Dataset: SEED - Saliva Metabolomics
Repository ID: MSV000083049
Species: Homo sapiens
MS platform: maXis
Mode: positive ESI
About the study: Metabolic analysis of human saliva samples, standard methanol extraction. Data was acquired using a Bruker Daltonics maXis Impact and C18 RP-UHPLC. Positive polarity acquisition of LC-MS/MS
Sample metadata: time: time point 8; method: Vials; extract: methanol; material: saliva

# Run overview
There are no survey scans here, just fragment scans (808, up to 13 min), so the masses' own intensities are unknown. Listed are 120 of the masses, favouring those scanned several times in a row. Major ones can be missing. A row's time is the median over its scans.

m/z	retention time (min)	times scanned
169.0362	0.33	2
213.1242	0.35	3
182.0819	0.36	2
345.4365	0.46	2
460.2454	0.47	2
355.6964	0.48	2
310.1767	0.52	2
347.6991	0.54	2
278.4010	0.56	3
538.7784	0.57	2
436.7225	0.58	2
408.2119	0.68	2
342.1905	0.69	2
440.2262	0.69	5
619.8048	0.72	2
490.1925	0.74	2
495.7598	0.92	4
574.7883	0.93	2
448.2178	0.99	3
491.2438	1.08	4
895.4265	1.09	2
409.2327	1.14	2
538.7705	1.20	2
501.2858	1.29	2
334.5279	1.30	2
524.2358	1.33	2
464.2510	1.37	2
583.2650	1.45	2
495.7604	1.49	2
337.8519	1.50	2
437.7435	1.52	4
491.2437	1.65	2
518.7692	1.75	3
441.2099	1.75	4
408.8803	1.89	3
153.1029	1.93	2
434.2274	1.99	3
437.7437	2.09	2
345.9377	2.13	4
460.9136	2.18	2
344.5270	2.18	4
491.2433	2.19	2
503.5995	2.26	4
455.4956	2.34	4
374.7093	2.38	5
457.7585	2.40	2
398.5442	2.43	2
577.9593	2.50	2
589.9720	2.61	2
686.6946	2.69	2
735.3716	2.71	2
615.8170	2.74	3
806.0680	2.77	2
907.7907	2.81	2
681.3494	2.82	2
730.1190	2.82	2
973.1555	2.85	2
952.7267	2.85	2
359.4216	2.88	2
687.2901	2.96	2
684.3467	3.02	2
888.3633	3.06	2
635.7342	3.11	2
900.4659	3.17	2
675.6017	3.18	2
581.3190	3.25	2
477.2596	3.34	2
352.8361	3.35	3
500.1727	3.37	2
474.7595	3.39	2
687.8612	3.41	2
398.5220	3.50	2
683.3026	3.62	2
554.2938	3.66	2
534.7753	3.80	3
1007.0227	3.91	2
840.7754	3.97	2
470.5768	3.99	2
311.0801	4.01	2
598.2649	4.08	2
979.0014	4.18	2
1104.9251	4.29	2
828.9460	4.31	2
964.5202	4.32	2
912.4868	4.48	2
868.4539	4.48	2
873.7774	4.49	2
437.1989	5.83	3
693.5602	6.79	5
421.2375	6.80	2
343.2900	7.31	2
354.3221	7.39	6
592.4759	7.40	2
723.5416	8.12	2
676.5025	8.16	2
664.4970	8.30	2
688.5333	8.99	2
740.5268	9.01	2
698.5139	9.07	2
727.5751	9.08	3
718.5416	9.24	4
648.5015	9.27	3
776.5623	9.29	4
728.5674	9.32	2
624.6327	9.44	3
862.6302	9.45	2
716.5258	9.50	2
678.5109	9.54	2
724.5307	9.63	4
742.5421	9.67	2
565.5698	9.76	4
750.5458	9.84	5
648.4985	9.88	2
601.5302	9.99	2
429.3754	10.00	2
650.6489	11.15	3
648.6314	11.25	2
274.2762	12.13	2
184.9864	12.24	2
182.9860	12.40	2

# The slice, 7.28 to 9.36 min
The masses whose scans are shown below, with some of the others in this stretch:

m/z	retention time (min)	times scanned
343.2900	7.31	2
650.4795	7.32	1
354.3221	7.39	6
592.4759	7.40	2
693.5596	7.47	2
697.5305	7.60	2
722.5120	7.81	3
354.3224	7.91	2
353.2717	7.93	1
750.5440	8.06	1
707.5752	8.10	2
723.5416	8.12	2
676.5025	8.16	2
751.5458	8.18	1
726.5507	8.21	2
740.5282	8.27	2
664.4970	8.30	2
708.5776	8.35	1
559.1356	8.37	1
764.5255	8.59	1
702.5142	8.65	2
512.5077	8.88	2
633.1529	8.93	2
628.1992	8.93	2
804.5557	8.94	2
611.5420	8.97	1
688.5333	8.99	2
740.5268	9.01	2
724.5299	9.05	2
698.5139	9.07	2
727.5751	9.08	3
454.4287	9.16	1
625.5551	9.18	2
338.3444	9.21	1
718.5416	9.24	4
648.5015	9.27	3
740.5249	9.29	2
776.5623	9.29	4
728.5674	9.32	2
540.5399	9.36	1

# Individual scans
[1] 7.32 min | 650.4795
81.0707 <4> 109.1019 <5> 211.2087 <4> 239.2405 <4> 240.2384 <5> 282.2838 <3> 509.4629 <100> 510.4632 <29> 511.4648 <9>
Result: Fragments are those of a phosphatidylethanolamine. Mass fits PE 29:0, C34H68NO8P, as [M+H]+.
Peak formulas, by exact mass: 109.1019 C8H13+

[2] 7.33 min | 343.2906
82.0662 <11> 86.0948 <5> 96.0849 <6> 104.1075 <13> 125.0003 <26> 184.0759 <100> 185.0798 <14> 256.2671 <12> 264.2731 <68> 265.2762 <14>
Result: Small ions: 104.1075 C5H14NO+, 82.0662 C5H8N+.

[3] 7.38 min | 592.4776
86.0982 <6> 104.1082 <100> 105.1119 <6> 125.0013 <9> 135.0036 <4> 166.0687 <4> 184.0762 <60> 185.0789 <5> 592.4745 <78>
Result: Lipid LPC O-24:1 (C32H66NO6P, [M+H]+); chains and positions are not fixed. Confidence 0.94.
Peak formulas, by exact mass: 592.4745 precursor; 125.0013 C2H6O4P+; 104.1082 C5H14NO+

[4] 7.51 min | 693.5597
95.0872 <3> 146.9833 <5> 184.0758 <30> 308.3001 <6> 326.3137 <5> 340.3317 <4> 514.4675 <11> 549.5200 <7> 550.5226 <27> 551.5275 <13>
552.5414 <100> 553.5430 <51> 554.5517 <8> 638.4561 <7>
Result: Ion formula C37H78N2O7P+; adduct and structure open. Confidence 0.98.
Peak formulas, by exact mass: 554.5517 C35H72NO3+ (loss of C2H6NO4P); 550.5226 C35H68NO3+; 184.0758 C12H10NO+

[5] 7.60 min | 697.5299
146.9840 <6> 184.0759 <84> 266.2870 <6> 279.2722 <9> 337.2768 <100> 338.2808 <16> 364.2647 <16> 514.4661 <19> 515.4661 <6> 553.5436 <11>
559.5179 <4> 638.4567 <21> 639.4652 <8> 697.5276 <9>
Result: Ion formula C37H75N2NaO6P+; adduct and structure open. Confidence 0.92.
Peak formulas, by exact mass: 697.5276 precursor; 638.4567 C34H66NNaO6P+ (loss of C3H9N); 553.5436 C36H70N2Na+ (loss of CH5O6P); 266.2870 C18H36N+; 184.0759 C12H10NO+; 146.9840 C4H4O4P+

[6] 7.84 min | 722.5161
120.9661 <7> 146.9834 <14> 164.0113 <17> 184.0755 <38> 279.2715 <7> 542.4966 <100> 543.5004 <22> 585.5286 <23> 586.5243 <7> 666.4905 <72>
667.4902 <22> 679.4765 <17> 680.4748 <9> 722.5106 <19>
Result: Ion formula probably C39H74NNaO7P+. This scan alone may not settle the call. Confidence 0.72.
Peak formulas, by exact mass: 722.5106 precursor; 586.5243 C38H68NO3+; 184.0755 C12H10NO+; 146.9834 C2H5NaO4P+

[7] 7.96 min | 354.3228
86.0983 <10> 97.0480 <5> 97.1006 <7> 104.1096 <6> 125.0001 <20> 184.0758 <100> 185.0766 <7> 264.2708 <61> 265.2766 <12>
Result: Small ions: 97.1006 C7H13+.

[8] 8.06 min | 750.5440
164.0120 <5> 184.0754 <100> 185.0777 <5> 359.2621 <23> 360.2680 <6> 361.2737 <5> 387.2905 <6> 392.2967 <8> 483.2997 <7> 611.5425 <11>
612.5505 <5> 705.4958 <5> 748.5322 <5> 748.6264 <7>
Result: Ion formula C43H77NO7P+; adduct and structure open. Confidence 1.00.
Peak formulas, by exact mass: 611.5425 C41H71O3+ (loss of C2H6NO4P); 387.2905 C25H39O3+; 361.2737 C23H37O3+; 184.0754 C12H10NO+; 164.0120 C4H7NO4P+

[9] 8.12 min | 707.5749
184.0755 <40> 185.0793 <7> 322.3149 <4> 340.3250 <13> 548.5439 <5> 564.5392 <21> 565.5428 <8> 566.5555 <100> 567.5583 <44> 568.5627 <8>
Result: Ion formula C38H80N2O7P+; adduct and structure open. Confidence 0.96.
Peak formulas, by exact mass: 566.5555 C36H72NO3+ (loss of C2H8NO4P); 564.5392 C36H70NO3+; 548.5439 C36H70NO2+; 184.0755 C12H10NO+

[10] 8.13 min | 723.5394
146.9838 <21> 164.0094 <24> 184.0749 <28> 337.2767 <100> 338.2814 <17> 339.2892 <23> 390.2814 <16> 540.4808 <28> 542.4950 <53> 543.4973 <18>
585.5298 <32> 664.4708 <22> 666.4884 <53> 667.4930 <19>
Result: Likely formula C39H77N2O6P ([M+Na]+, ion C39H77N2NaO6P+). This scan alone may not settle the call. Confidence 0.80.
Peak formulas, by exact mass: 664.4708 C36H68NNaO6P+ (loss of C3H9N); 390.2814 C27H36NO+; 164.0094 C2H8NNaO4P+; 146.9838 C4H4O4P+

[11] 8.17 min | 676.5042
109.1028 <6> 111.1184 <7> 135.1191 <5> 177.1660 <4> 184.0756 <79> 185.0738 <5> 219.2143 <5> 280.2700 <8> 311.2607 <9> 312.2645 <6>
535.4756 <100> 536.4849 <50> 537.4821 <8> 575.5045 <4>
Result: Small ions: 111.1184 C8H15+, 109.1028 C8H13+.

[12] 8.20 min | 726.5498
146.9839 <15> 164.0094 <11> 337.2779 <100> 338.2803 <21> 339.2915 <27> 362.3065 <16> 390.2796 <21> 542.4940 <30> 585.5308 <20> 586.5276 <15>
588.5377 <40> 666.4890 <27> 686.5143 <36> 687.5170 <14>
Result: Ion formula C41H77NO7P+; adduct and structure open. Confidence 0.92.
Peak formulas, by exact mass: 686.5143 C38H73NO7P+ (loss of C3H4); 666.4890 C38H69NO6P+ (loss of C3H8O); 588.5377 C38H70NO3+ (loss of C3H7O4P); 542.4940 C36H64NO2+ (loss of C5H13O5P); 362.3065 C23H40NO2+; 339.2915 C21H39O3+; 337.2779 C24H35N+•; 146.9839 C4H4O4P+

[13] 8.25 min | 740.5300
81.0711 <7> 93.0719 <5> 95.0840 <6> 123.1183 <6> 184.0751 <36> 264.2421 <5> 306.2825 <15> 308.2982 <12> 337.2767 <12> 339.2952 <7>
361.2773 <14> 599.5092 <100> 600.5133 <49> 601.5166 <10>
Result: Ion formula C41H75NO8P+; adduct and structure open. Confidence 1.00.
Peak formulas, by exact mass: 599.5092 C39H67O4+ (loss of C2H8NO4P); 337.2767 C21H37O3+; 308.2982 C20H38NO+; 306.2825 C20H36NO+; 123.1183 C9H15+; 81.0711 C6H9+

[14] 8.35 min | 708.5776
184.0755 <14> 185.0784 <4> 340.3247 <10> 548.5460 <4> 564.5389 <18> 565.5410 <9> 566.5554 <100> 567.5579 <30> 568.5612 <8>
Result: Ion formula probably C42H78NO7+. Confidence 0.54.
Peak formulas, by exact mass: 566.5554 C36H72NO3+ (loss of C6H6O4); 564.5389 C36H70NO3+ (loss of C6H8O4); 548.5460 C36H70NO2+ (loss of C6H8O5); 340.3247 C21H42NO2+; 184.0755 C12H10NO+

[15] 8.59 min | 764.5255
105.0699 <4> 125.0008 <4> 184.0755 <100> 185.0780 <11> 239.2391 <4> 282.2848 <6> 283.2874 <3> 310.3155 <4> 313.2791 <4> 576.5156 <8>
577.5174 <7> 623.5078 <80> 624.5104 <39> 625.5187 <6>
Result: Ion formula C43H75NO8P+; adduct and structure open. Confidence 0.99.
Peak formulas, by exact mass: 625.5187 C41H69O4+ (loss of C2H6NO4P); 623.5078 C41H67O4+ (loss of C2H8NO4P); 577.5174 C37H69O4+ (loss of C6H6NO4P); 239.2391 C16H31O+; 184.0755 C12H10NO+

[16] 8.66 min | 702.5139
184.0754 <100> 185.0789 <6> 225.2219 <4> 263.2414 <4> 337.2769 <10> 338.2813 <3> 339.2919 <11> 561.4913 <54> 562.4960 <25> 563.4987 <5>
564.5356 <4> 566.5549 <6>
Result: Ion formula C38H73NO8P+; adduct and structure open. Confidence 0.97. Likely class: Glycerophospholipids.
Peak formulas, by exact mass: 566.5549 C36H72NO3+ (loss of C2HO5P); 564.5356 C36H70NO3+ (loss of C2H3O5P); 561.4913 C36H65O4+ (loss of C2H8NO4P); 339.2919 C21H39O3+; 337.2769 C21H37O3+; 225.2219 C15H29O+

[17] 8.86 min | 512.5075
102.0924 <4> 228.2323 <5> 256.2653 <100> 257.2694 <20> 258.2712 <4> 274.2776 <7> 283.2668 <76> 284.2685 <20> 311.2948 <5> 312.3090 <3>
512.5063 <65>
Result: Ion formula probably C32H66NO3+. This scan alone may not settle the call.

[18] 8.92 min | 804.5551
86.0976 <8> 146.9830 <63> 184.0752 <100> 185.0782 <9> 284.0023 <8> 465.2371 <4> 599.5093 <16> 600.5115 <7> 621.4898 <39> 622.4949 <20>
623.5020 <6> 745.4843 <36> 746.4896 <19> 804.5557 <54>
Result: Ion formula C44H80NNaO8P+; adduct and structure open. Confidence 0.98. Likely class: Glycerophospholipids.
Peak formulas, by exact mass: 804.5557 precursor; 746.4896 C41H72NaO8P+•; 745.4843 C41H71NaO8P+ (loss of C3H9N); 146.9830 C2H5NaO4P+; 86.0976 C5H12N+

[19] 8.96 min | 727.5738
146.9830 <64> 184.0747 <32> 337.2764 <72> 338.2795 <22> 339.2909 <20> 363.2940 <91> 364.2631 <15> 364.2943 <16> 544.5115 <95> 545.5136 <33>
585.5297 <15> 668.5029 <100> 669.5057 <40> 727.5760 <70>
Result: Likely formula C39H81N2O6P ([M+Na]+, ion C39H81N2NaO6P+). This scan alone may not settle the call. Confidence 0.85.
Peak formulas, by exact mass: 727.5760 precursor; 668.5029 C36H72NNaO6P+ (loss of C3H9N); 146.9830 C2H5NaO4P+

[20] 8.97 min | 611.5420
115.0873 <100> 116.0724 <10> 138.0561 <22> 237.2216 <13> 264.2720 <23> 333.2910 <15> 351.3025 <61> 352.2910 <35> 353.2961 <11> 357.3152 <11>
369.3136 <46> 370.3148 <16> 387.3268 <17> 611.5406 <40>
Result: Likely formula C36H70N2O5 ([M+H]+, ion C36H71N2O5+). Confidence 0.96.
Peak formulas, by exact mass: 611.5406 precursor; 369.3136 C21H41N2O3+; 351.3025 C21H39N2O2+; 333.2910 C21H37N2O+; 237.2216 C16H29O+; 138.0561 C7H8NO2+; 115.0873 C5H11N2O+
Possible structures for C36H70N2O5 [M+H]+ (probability): CCCCCCCCCCCCCC(CC(=O)NC(CCCN)C(=O)O)OC(=O)CCCCCCCCCCCC(C)C (in silico): 0.08; CCCCCCCCCCCCCCC(=O)OC(CCCCCCCCCCCCC)CC(=O)NC(CCCN)C(=O)O (in silico): 0.03; CC(C)CCCCCCCCCCCC(=O)OC(CCCCCCCCCCC(C)C)CC(=O)NC(CCCN)C(=O)O (in silico): 0.03; not listed: 0.86

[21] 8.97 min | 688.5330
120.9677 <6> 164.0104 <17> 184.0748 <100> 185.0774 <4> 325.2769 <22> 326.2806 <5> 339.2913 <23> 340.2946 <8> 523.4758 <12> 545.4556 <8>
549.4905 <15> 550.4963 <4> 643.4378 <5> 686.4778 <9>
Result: ether phosphatidylcholine; PC O-30:2; C38H74NO7P; [M+H]+.
Peak formulas, by exact mass: 549.4905 C35H65O4+ (loss of C3H10NO3P); 545.4556 C35H61O4+; 523.4758 C33H63O4+ (loss of C5H12NO3P); 339.2913 C21H39O3+; 325.2769 C20H37O3+; 184.0748 C5H15NO4P+; 164.0104 C4H7NO4P+

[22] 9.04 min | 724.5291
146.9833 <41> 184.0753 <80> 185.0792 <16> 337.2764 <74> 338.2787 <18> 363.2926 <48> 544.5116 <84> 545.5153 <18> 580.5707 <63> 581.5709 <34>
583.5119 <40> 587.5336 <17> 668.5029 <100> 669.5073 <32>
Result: Ion formula probably C41H75NO7P+. Confidence 0.89. Likely class: Glycerophospholipids.
Peak formulas, by exact mass: 668.5029 C38H71NO6P+ (loss of C3H4O); 583.5119 C39H67O3+ (loss of C2H8NO4P); 544.5116 C36H66NO2+ (loss of C5H9O5P); 363.2926 C23H39O3+; 337.2764 C21H37O3+

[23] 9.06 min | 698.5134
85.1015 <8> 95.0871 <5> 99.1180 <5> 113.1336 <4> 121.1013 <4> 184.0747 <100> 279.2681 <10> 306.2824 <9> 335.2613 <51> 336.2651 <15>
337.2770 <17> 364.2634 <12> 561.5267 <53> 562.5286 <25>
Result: Ion formula C39H73NO7P+; adduct and structure open. Confidence 0.97.
Peak formulas, by exact mass: 561.5267 C37H69O3+ (loss of C2H4NO4P); 306.2824 C20H36NO+; 279.2681 C19H35O+; 184.0747 C5H15NO4P+; 121.1013 C9H13+; 113.1336 C8H17+; 99.1180 C7H15+; 85.1015 C6H13+

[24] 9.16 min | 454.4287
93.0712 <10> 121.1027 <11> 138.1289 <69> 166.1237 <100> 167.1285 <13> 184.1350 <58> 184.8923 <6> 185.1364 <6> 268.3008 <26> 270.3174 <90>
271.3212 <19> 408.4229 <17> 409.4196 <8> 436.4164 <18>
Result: [M+H]+ of C28H55NO3; a weak lead is 10-(octadecylamino)-10-oxodecanoic acid, CCCCCCCCCCCCCCCCCCNC(=O)CCCCCCCCC(=O)O or something close to it. Confidence 0.69.
Peak formulas, by exact mass: 436.4164 C28H54NO2+ (loss of H2O); 408.4229 C27H54NO+ (loss of CH2O2); 270.3174 C18H40N+ (loss of C10H16O3); 268.3008 C18H38N+ (loss of C10H18O3); 184.1350 C10H18NO2+; 166.1237 C10H16NO+; 138.1289 C9H16N+; 121.1027 C9H13+; 93.0712 C7H9+

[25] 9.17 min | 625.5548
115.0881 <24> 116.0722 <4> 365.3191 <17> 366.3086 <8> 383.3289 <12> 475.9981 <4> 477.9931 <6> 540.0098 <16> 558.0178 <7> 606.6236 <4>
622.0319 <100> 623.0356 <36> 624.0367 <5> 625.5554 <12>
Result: Ion formula C37H73N2O5+; adduct and structure open. Much of the strong signal is not assigned to this ion.

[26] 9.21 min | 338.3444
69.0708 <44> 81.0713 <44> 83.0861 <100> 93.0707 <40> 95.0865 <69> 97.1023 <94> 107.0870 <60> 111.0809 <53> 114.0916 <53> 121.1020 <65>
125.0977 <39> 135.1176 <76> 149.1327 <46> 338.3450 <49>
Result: Likely formula C22H43NO ([M+H]+, ion C22H44NO+). Confidence 0.96.
Peak formulas, by exact mass: 338.3450 precursor; 149.1327 C11H17+; 135.1176 C10H15+; 125.0977 C8H13O+; 121.1020 C9H13+; 114.0916 C6H12NO+; 111.0809 C7H11O+; 107.0870 C8H11+; 97.1023 C7H13+; 95.0865 C7H11+; 93.0707 C7H9+; 83.0861 C6H11+; 81.0713 C6H9+; 69.0708 C5H9+

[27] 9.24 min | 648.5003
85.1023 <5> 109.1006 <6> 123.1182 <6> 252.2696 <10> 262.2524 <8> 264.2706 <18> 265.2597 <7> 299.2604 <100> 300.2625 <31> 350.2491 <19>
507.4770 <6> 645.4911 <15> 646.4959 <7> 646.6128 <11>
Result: Likely formula C35H70NO7P ([M+H]+, ion C35H71NO7P+). Confidence 0.92.
Peak formulas, by exact mass: 507.4770 C33H63O3+ (loss of C2H8NO4P); 299.2604 C18H35O3+; 264.2706 C18H34N+; 262.2524 C18H32N+; 252.2696 C17H34N+; 123.1182 C9H15+; 109.1006 C8H13+; 85.1023 C6H13+

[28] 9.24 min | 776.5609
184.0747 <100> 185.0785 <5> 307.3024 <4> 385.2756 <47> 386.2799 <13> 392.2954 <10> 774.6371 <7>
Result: Ion formula C45H79NO7P+; adduct and structure open. Confidence 1.00.
Peak formulas, by exact mass: 307.3024 C21H39O+; 184.0747 C5H15NO4P+

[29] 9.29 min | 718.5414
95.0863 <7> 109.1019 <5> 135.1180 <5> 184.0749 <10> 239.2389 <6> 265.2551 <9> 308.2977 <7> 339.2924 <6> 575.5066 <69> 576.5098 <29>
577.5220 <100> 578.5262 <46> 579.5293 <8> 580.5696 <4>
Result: Ion formula C39H77NO8P+; adduct and structure open. Confidence 0.99.
Peak formulas, by exact mass: 577.5220 C37H69O4+ (loss of C2H8NO4P); 575.5066 C37H67O4+; 339.2924 C21H39O3+; 308.2977 C20H38NO+; 265.2551 C18H33O+; 239.2389 C16H31O+; 184.0749 C5H15NO4P+; 135.1180 C10H15+; 109.1019 C8H13+; 95.0863 C7H11+

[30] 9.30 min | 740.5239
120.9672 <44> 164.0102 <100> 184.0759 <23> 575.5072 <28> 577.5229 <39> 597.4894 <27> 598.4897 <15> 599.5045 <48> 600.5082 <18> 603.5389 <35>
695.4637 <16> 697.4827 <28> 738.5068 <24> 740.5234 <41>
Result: Ion formula probably C39H76NNaO8P+. Confidence 0.79.
Peak formulas, by exact mass: 740.5234 precursor; 697.4827 C37H71NaO8P+ (loss of C2H5N); 695.4637 C37H69NaO8P+ (loss of C2H7N); 599.5045 C37H68NaO4+ (loss of C2H8NO4P); 598.4897 C38H64NO4+; 184.0759 C12H10NO+

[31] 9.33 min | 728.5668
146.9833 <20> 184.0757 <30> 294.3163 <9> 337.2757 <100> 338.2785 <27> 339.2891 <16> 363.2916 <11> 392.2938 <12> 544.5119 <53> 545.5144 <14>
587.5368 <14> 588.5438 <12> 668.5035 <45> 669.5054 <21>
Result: Ion formula probably C41H79NO7P+. This scan alone may not settle the call. Confidence 0.73.
Peak formulas, by exact mass: 668.5035 C38H71NO6P+ (loss of C3H8O); 544.5119 C36H66NO2+ (loss of C5H13O5P); 363.2916 C23H39O3+; 339.2891 C21H39O3+; 337.2757 C21H37O3+; 294.3163 C20H40N+; 184.0757 C12H10NO+

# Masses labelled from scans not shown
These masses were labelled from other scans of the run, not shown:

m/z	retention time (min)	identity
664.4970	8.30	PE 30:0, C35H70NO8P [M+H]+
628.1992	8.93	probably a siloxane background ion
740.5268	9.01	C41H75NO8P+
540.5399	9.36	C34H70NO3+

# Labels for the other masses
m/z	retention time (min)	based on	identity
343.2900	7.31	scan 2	unknown
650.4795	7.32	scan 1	PE 29:0, C34H68NO8P [M+H]+
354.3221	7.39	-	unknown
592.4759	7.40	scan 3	LPC O-24:1, C32H66NO6P [M+H]+
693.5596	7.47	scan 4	C37H78N2O7P+
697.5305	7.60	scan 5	C37H75N2NaO6P+
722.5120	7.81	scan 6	tentatively C39H74NNaO7P+
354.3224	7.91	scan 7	unknown
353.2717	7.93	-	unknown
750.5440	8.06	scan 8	C43H77NO7P+
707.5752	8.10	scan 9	C38H80N2O7P+
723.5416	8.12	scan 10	probably C39H77N2O6P [M+Na]+
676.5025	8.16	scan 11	unknown
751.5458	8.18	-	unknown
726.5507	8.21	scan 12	C41H77NO7P+
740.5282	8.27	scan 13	C41H75NO8P+
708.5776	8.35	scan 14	tentatively C42H78NO7+
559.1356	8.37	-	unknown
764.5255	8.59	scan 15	C43H75NO8P+
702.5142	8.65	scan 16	C38H73NO8P+
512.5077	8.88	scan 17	tentatively C32H66NO3+
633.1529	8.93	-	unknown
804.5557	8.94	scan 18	C44H80NNaO8P+
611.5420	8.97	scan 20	probably C36H70N2O5 [M+H]+
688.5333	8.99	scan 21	PC O-30:2, C38H74NO7P [M+H]+
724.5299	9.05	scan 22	tentatively C41H75NO7P+
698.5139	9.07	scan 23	C39H73NO7P+
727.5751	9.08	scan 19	probably C39H81N2O6P [M+Na]+
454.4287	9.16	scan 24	tentatively 10-(octadecylamino)-10-oxodecanoic acid or an isomer, C28H55NO3 [M+H]+, usually a lab contaminant
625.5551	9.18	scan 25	probably C37H73N2O5+ (the spectrum may be mixed)
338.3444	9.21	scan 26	probably C22H43NO [M+H]+
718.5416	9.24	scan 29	C39H77NO8P+
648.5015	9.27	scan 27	probably C35H70NO7P [M+H]+
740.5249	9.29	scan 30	tentatively C39H76NNaO8P+
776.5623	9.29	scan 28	C45H79NO7P+
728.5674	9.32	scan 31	tentatively C41H79NO7P+